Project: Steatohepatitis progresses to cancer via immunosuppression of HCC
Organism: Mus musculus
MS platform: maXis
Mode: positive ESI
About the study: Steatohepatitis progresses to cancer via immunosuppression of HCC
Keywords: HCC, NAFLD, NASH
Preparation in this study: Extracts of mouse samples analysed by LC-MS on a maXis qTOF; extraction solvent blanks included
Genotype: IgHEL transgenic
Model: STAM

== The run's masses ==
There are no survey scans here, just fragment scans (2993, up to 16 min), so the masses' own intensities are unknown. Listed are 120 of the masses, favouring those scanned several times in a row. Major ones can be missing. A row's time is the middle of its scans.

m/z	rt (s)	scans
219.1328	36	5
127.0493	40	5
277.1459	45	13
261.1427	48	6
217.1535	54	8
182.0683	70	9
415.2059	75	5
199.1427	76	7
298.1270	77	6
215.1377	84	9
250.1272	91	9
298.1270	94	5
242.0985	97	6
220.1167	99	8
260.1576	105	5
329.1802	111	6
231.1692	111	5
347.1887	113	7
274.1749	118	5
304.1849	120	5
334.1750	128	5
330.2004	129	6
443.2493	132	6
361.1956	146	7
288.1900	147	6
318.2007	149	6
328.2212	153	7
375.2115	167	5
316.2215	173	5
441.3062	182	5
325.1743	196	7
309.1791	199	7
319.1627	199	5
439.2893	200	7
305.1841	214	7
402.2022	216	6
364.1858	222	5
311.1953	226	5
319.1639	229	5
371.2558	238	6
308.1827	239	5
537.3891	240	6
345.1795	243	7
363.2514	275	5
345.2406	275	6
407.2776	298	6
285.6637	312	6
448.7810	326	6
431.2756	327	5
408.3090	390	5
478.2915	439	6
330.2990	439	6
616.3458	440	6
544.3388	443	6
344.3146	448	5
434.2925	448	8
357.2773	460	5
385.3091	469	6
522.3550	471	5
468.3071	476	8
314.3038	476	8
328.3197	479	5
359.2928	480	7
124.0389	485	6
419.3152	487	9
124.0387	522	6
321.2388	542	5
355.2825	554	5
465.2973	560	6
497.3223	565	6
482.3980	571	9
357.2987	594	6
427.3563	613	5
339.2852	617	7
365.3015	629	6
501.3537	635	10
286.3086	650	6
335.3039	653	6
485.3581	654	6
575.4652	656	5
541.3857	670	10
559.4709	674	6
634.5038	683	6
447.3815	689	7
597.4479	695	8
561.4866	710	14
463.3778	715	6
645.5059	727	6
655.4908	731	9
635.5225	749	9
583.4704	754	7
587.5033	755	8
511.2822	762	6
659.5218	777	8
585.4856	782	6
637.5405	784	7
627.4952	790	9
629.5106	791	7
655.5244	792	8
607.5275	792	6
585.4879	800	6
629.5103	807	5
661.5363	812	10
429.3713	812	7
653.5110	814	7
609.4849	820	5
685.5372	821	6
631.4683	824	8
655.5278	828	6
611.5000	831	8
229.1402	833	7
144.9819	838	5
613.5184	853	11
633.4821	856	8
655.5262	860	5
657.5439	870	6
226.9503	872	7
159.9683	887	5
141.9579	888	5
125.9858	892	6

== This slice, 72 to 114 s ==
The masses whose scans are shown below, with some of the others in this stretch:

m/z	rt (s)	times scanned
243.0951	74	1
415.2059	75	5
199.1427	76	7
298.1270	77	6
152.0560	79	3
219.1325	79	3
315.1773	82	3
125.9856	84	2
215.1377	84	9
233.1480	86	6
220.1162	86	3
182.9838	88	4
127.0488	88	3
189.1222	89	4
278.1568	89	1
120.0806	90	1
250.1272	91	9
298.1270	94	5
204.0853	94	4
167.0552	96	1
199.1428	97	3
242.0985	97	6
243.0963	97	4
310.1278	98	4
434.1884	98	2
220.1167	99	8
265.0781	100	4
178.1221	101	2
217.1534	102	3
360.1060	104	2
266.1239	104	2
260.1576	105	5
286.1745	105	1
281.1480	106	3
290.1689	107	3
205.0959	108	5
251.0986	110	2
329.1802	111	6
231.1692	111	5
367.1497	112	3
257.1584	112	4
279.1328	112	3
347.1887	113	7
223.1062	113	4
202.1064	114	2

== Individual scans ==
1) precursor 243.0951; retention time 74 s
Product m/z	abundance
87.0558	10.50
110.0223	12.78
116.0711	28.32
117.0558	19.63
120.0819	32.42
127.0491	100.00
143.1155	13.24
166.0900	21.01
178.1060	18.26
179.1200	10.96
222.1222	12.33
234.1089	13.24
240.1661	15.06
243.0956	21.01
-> Ion formula probably C10H15N2O5+. A better scan would help confirm this.

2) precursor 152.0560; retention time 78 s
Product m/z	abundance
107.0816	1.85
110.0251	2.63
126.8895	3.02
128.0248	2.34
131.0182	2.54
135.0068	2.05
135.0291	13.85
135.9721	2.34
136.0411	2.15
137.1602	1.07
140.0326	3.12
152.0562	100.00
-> Ion formula probably C5H6N5O+.

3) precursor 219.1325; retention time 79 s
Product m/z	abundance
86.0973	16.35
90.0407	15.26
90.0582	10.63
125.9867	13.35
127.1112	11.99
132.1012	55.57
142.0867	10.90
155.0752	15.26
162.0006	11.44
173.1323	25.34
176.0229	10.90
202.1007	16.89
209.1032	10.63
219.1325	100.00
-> Ion formula probably C9H19N2O4+.

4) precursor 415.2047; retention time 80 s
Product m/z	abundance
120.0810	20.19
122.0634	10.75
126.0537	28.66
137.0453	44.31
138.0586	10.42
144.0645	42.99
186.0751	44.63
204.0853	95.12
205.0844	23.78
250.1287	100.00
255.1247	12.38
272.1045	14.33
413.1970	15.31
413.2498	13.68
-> Fragments with one fitting formula: 120.0810 C8H10N+. Commonly read as 120.0810 (phenylalanine immonium), though other structures fit. No confident formula. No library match.

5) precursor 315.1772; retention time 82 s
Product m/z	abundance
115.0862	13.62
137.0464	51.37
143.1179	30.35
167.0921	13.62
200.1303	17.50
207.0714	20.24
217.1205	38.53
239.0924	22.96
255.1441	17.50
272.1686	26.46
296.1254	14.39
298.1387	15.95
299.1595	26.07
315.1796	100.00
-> Fragments with one fitting formula: 115.0862 C5H11N2O+. No confident formula. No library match.

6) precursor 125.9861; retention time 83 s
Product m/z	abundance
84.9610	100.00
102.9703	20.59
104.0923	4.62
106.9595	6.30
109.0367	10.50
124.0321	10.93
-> Reads as calcium adduct ion (CaC3H4NO2+). Estimated probability 0.65.

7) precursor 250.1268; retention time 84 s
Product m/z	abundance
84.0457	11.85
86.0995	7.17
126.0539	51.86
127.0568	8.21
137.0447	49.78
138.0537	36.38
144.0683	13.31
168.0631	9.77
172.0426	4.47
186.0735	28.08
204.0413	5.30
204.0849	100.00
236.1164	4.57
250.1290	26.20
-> [M+H]+ of C10H19NO6; best candidate, uncertain: CCOC1OC(CO)C(O)C(O)C1NC(C)=O. Estimated probability 0.61. Likely class: Organooxygen compounds. A better scan would help confirm this.
Possible structures for C10H19NO6 [M+H]+ (probability):
CCOC1OC(CO)C(O)C(O)C1NC(C)=O 61%
COC1OC(CO)C(O)C(OC)C1NC(C)=O 3%
none of these 36%
Peaks:
126.0539 = C6H8NO2+
137.0447 = C4H9O5+
138.0537 = C7H8NO2+
204.0849 = C8H14NO5+ (loss of C2H6O)
250.1290 = C10H20NO6+ precursor

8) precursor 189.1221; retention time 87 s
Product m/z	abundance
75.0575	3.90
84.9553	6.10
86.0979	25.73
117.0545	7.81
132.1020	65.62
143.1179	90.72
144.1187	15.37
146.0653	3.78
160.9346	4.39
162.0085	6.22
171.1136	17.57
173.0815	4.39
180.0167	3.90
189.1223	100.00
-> Likely Gly-Leu, CC(C)CC(NC(=O)CN)C(=O)O or a close isomer (C8H16N2O3, [M+H]+). Estimated probability 0.72. Likely class: Carboxylic acids and derivatives. A better scan would help confirm this.
Peaks:
117.0545 = C5H9O3+ (loss of C3H8N2)
132.1020 = C6H14NO2+ (loss of C2H3NO)
143.1179 = C7H15N2O+ (loss of CH2O2)
189.1223 = C8H17N2O3+ precursor

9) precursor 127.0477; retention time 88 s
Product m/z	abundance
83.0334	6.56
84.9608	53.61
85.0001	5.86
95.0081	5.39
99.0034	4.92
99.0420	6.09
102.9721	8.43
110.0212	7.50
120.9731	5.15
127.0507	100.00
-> Mass differences fit NH3 to 110.0212, C3H6 to 85.0001. No confident formula. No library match.

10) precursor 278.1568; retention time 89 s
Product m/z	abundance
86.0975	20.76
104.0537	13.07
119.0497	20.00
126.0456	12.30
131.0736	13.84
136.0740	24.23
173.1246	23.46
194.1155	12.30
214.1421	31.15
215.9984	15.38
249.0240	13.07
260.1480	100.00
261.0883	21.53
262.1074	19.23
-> Likely formula C12H23NO6 ([M+H]+, ion C12H24NO6+). A better scan would help confirm this. Estimated probability 0.85.
Peaks:
119.0497 = C8H7O+
136.0740 = C8H10NO+
194.1155 = C11H16NO2+
214.1421 = C11H20NO3+ (loss of CH2O2 + H2O)
260.1480 = C12H22NO5+ (loss of H2O)

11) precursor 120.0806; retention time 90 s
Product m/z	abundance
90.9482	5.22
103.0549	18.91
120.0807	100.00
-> Ion formula probably C8H10N+. A better scan would help confirm this. Estimated probability 0.87.
Peaks:
103.0549 = C8H7+ (loss of NH3)
120.0807 = C8H10N+ precursor

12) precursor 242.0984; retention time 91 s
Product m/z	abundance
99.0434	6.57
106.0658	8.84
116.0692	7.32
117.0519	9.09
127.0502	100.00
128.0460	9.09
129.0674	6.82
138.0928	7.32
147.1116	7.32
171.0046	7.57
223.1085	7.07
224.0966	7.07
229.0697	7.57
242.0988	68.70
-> [M+Na]+ of C9H17NO5; best candidate, uncertain: pantothenic acid, CC(C)(CO)C(O)C(=O)NCCC(=O)O. This ion alone may not settle the call. Estimated probability 0.52.
Peaks:
99.0434 = C5H7O2+
106.0658 = C7H8N+
116.0692 = C5H10NO2+
242.0988 = C9H17NNaO5+ precursor

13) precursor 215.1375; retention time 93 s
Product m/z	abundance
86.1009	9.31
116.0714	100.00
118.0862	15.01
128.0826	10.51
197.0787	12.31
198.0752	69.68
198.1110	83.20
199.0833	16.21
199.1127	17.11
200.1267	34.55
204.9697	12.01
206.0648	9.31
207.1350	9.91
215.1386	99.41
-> Ion formula probably C10H19N2O3+. Estimated probability 0.58.
Peaks:
116.0714 = C5H10NO2+ (loss of C5H9NO)
118.0862 = C5H12NO2+ (loss of C5H7NO)
198.1110 = C10H16NO3+ (loss of NH3)
215.1386 = C10H19N2O3+ precursor

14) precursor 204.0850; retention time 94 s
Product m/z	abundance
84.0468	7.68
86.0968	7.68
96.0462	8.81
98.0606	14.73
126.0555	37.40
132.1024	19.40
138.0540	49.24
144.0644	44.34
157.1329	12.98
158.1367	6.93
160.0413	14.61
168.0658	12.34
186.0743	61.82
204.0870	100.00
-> The ion is C8H14NO5+. Possibly formed in the source. Estimated probability 1.00.
Peaks:
86.0968 = C5H12N+
98.0606 = C5H8NO+
126.0555 = C6H8NO2+ (loss of C2H6O3)
132.1024 = C6H14NO2+ (loss of C2O3)
138.0540 = C7H8NO2+
144.0644 = C6H10NO3+ (loss of C2H4O2)
168.0658 = C8H10NO3+ (loss of 2 H2O)
186.0743 = C8H12NO4+ (loss of H2O)
204.0870 = C8H14NO5+ precursor

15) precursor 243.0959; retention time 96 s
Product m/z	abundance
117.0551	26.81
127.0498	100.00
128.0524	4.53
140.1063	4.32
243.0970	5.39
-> Likely Thymidine, Cc1cn(C2CC(O)C(CO)O2)c(=O)[nH]c1=O (C10H14N2O5, [M+H]+). Estimated probability 0.82. Likely class: Pyrimidine nucleosides.
Possible structures for C10H14N2O5 [M+H]+ (probability):
Thymidine, Cc1cn(C2CC(O)C(CO)O2)c(=O)[nH]c1=O 82%
CC=C1C(=O)NC(=O)N1C1CC(O)C(CO)O1 4%
none of these 14%
Peaks:
117.0551 = C5H9O3+ (piece *C1CC(O)C(CO)O1)
127.0498 = C5H7N2O2+ (piece *n1cc(C)c(=O)[nH]c1=O)
140.1063 = C8H14NO+
243.0970 = C10H15N2O5+ precursor

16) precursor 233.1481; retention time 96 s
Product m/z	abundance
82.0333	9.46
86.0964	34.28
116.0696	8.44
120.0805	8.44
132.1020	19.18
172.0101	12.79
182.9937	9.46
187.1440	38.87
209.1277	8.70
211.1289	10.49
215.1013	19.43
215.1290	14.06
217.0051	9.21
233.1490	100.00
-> Likely formula C10H20N2O4 ([M+H]+, ion C10H21N2O4+).

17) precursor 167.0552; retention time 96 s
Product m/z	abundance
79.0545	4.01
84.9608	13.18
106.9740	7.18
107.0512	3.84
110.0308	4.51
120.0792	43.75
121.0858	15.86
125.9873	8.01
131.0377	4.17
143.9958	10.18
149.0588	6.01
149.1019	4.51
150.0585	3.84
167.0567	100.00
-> Ion formula probably C6H7N4O2+. The call may need more than this one scan.

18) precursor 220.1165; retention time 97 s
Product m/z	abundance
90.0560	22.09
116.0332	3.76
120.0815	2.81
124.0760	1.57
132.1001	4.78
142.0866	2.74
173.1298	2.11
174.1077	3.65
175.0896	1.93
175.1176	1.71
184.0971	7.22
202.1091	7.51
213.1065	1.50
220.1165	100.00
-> Comes out with scan 12, and the two masses fit one molecule, C9H17NO5, as [M+Na]+ there and [M+H]+ here. So this ion is probably C9H18NO5+.

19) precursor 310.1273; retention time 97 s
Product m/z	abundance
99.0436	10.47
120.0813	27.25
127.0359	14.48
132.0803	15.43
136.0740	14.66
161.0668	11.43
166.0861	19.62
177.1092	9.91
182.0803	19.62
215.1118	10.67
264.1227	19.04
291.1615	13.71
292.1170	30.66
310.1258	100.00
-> The ion is C15H20NO6+. Estimated probability 0.91.
Peaks:
99.0436 = C5H7O2+
120.0813 = C8H10N+
132.0803 = C9H10N+
136.0740 = C8H10NO+
166.0861 = C9H12NO2+
182.0803 = C9H12NO3+
264.1227 = C14H18NO4+ (loss of CH2O2)
292.1170 = C15H18NO5+ (loss of H2O)
310.1258 = C15H20NO6+ precursor

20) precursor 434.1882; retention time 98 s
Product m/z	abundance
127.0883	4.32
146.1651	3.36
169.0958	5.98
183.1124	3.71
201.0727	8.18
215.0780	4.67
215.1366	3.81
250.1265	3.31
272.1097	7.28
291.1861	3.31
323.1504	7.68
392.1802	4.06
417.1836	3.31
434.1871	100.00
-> Likely formula C17H31N5O4S2 ([M+H]+, ion C17H32N5O4S2+). A better scan would help confirm this. Estimated probability 0.71.
Peaks:
146.1651 = C7H20N3+
169.0958 = C8H13N2O2+
183.1124 = C9H15N2O2+
201.0727 = C13H13S+
215.0780 = C7H11N4O4+
323.1504 = C15H23N4O2S+
434.1871 = C17H32N5O4S2+ precursor

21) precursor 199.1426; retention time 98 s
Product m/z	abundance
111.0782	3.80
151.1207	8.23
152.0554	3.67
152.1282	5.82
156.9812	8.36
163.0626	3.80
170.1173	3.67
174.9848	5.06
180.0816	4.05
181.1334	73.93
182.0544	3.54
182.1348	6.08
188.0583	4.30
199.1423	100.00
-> Likely formula C10H18N2O2 ([M+H]+, ion C10H19N2O2+). A better scan would help confirm this. Estimated probability 0.77.
Peaks:
170.1173 = C9H16NO2+ (loss of CH3N)
181.1334 = C10H17N2O+ (loss of H2O)
199.1423 = C10H19N2O2+ precursor

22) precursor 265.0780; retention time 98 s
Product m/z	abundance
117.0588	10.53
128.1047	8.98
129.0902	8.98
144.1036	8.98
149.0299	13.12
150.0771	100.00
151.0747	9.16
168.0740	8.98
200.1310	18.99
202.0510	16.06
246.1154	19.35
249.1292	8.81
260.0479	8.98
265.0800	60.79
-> Appears at about the same time as scan 15, and together they fit one molecule, C10H14N2O5, as [M+H]+ there and [M+Na]+ here. So this ion is probably C10H14N2NaO5+.
Peaks:
129.0902 = C7H13O2+
151.0747 = C9H11O2+
265.0800 = C10H14N2NaO5+ precursor

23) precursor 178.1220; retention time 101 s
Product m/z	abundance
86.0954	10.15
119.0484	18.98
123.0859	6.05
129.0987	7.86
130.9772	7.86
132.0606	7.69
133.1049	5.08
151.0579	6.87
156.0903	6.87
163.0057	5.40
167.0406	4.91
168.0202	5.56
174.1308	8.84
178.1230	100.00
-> Likely formula C11H15NO ([M+H]+, ion C11H16NO+).

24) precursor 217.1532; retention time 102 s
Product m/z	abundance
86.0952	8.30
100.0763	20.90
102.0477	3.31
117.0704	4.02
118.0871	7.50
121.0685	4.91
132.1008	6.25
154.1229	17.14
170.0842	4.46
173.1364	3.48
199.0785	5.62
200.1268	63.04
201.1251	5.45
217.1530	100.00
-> Likely formula C10H20N2O3 ([M+H]+, ion C10H21N2O3+). A better scan would help confirm this. Estimated probability 0.78.
Peaks:
86.0952 = C5H12N+
100.0763 = C5H10NO+
117.0704 = C9H9+
132.1008 = C6H14NO2+ (loss of C4H7NO)
154.1229 = C9H16NO+ (loss of CH5NO2)
200.1268 = C10H18NO3+ (loss of NH3)
217.1530 = C10H21N2O3+ precursor

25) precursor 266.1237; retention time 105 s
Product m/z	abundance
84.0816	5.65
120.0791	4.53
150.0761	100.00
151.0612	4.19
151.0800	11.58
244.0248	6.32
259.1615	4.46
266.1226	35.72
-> Ion formula probably C11H16N5O3+. A better scan would help confirm this. Estimated probability 0.79.
Peaks:
84.0816 = C5H10N+
120.0791 = C8H10N+
150.0761 = C6H8N5+
151.0612 = C6H7N4O+
266.1226 = C11H16N5O3+ precursor

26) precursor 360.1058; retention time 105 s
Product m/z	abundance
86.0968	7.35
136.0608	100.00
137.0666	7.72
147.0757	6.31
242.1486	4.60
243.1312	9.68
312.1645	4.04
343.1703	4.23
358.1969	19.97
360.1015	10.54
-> [M+H]+ of C12H18N5O6P; a weak lead is CCOP(=O)(O)OCC1OC(n2cnc3c(N)ncnc32)CC1O or something close to it. A better scan would help confirm this. Estimated probability 0.51.
Possible structures for C12H18N5O6P [M+H]+ (probability):
CCOP(=O)(O)OCC1OC(n2cnc3c(N)ncnc32)CC1O 36%
none of these 64%
Peaks:
86.0968 = C5H12N+
147.0757 = C5H11N2O3+
360.1015 = C12H19N5O6P+ precursor

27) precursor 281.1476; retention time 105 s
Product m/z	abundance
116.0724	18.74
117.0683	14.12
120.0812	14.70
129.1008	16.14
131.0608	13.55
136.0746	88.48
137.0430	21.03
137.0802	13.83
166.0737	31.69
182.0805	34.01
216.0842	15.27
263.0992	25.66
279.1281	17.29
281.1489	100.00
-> The ion is C14H21N2O4+. A better scan would help confirm this.

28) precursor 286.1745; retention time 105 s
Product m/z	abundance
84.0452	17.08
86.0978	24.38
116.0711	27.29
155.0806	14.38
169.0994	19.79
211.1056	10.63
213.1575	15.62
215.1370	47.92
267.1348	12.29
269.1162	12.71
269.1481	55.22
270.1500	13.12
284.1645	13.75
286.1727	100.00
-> Ion formula probably C13H24N3O4+. A better scan would help confirm this.

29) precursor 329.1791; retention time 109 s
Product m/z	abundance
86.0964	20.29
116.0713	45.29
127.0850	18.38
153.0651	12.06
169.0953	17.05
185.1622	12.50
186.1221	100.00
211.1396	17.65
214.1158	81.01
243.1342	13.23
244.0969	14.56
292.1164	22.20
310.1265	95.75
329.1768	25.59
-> Likely formula C14H24N4O5 ([M+H]+, ion C14H25N4O5+). Estimated probability 0.94.
Possible structures for C14H24N4O5 [M+H]+ (probability):
Asn-Val-Pro, CC(C)C(NC(=O)C(N)CC(N)=O)C(=O)N1CCCC1C(=O)O 43%
none of these 57%
Peaks:
86.0964 = C5H12N+
116.0713 = C5H10NO2+
127.0850 = C6H11N2O+
153.0651 = C7H9N2O2+
169.0953 = C8H13N2O2+
186.1221 = C8H16N3O2+
211.1396 = C6H19N4O4+
243.1342 = C11H19N2O4+ (loss of C3H6N2O)
329.1768 = C14H25N4O5+ precursor

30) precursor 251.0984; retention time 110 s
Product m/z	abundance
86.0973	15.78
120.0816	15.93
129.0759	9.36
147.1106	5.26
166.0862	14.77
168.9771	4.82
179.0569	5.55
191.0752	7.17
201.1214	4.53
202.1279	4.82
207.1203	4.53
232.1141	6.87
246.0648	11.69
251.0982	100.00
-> No confident formula. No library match.

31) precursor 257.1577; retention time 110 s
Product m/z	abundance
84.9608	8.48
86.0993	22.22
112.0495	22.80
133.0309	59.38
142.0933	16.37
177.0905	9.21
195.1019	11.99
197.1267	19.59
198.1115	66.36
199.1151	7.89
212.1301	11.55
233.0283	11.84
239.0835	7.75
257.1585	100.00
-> Ion formula probably C11H21N4O3+. A better scan would help confirm this.

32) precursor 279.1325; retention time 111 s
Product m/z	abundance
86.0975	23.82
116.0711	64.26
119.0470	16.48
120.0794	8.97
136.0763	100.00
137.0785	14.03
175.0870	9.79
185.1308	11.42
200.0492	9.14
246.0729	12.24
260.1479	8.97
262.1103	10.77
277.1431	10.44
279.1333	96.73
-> Likely tyrosyl-proline, NC(Cc1ccc(O)cc1)C(=O)N1CCCC1C(=O)O or a close isomer (C14H18N2O4, [M+H]+). Estimated probability 0.73. Likely class: Carboxylic acids and derivatives.
Possible structures for C14H18N2O4 [M+H]+ (probability):
tyrosyl-proline, NC(Cc1ccc(O)cc1)C(=O)N1CCCC1C(=O)O 21%
none of these 79%
Peaks:
116.0711 = C5H10NO2+
120.0794 = C8H10N+
136.0763 = C8H10NO+
175.0870 = C10H11N2O+
279.1333 = C14H19N2O4+ precursor

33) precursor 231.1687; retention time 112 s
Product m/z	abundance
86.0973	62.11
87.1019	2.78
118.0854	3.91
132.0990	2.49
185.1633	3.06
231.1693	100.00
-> [M+H]+ of C11H22N2O3; a weak lead is H-Ile-Val-OH, CCC(C)C(N)C(=O)NC(C(=O)O)C(C)C or something close to it. Estimated probability 0.55. Likely class: Carboxylic acids and derivatives.
Possible structures for C11H22N2O3 [M+H]+ (probability):
H-Ile-Val-OH, CCC(C)C(N)C(=O)NC(C(=O)O)C(C)C 50%
Leucylvaline, CC(C)CC(N)C(=O)NC(C(=O)O)C(C)C 6%
none of these 44%
Peaks:
86.0973 = C5H12N+
118.0854 = C5H12NO2+
185.1633 = C10H21N2O+ (loss of CH2O2)
231.1693 = C11H23N2O3+ precursor

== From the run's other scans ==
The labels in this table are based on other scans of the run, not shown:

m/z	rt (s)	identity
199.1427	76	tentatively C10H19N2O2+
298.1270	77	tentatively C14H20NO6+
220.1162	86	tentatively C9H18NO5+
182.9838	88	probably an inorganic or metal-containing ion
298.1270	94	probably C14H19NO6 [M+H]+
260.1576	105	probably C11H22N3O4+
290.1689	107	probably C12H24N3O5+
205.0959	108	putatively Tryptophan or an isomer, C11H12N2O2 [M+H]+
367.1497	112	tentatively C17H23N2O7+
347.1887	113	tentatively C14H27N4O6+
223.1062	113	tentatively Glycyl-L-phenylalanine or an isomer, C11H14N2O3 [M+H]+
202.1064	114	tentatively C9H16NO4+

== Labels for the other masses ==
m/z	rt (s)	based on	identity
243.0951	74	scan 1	tentatively C10H15N2O5+
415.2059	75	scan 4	unassigned
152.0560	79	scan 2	tentatively C5H6N5O+
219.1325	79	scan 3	tentatively C9H19N2O4+
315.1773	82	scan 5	unassigned
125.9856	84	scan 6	probably a calcium adduct ion
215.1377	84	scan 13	tentatively C10H19N2O3+
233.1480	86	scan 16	probably C10H20N2O4 [M+H]+
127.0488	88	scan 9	unassigned
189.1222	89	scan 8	likely Gly-Leu or an isomer, C8H16N2O3 [M+H]+
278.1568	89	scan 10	probably C12H23NO6 [M+H]+
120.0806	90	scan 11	tentatively C8H10N+
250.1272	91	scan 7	tentatively CCOC1OC(CO)C(O)C(O)C1NC(C)=O, C10H19NO6 [M+H]+
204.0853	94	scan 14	C8H14NO5+
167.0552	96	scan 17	tentatively C6H7N4O2+
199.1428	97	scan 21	probably C10H18N2O2 [M+H]+
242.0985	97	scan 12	tentatively pantothenic acid, C9H17NO5 [M+Na]+
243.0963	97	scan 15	likely Thymidine, C10H14N2O5 [M+H]+
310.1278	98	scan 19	C15H20NO6+
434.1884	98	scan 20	probably C17H31N5O4S2 [M+H]+
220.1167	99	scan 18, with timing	probably [M+H]+ of the molecule that gives 242.0985 (tentatively pantothenic acid)
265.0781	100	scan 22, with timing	probably [M+Na]+ of the molecule that gives 243.0963 (likely Thymidine)
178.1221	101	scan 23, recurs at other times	probably C11H15NO [M+H]+ (perhaps background, or a peak's tail)
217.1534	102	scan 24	probably C10H20N2O3 [M+H]+
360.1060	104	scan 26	tentatively CCOP(=O)(O)OCC1OC(n2cnc3c(N)ncnc32)CC1O or an isomer, C12H18N5O6P [M+H]+
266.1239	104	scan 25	tentatively C11H16N5O3+
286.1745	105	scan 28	tentatively C13H24N3O4+
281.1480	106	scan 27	probably C14H21N2O4+
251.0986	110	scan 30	unassigned
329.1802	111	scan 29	probably C14H24N4O5 [M+H]+
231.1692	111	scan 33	tentatively H-Ile-Val-OH or an isomer, C11H22N2O3 [M+H]+
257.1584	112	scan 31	tentatively C11H21N4O3+
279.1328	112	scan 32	likely tyrosyl-proline or an isomer, C14H18N2O4 [M+H]+

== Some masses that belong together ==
- At 97 s, 2 masses probably come from one molecule, tentatively pantothenic acid (C9H17NO5): 242.0985 [M+Na]+ and 220.1167 [M+H]+.
- At 97 s, 2 masses probably come from one molecule, likely Thymidine (C10H14N2O5): 243.0963 [M+H]+ and 265.0781 [M+Na]+.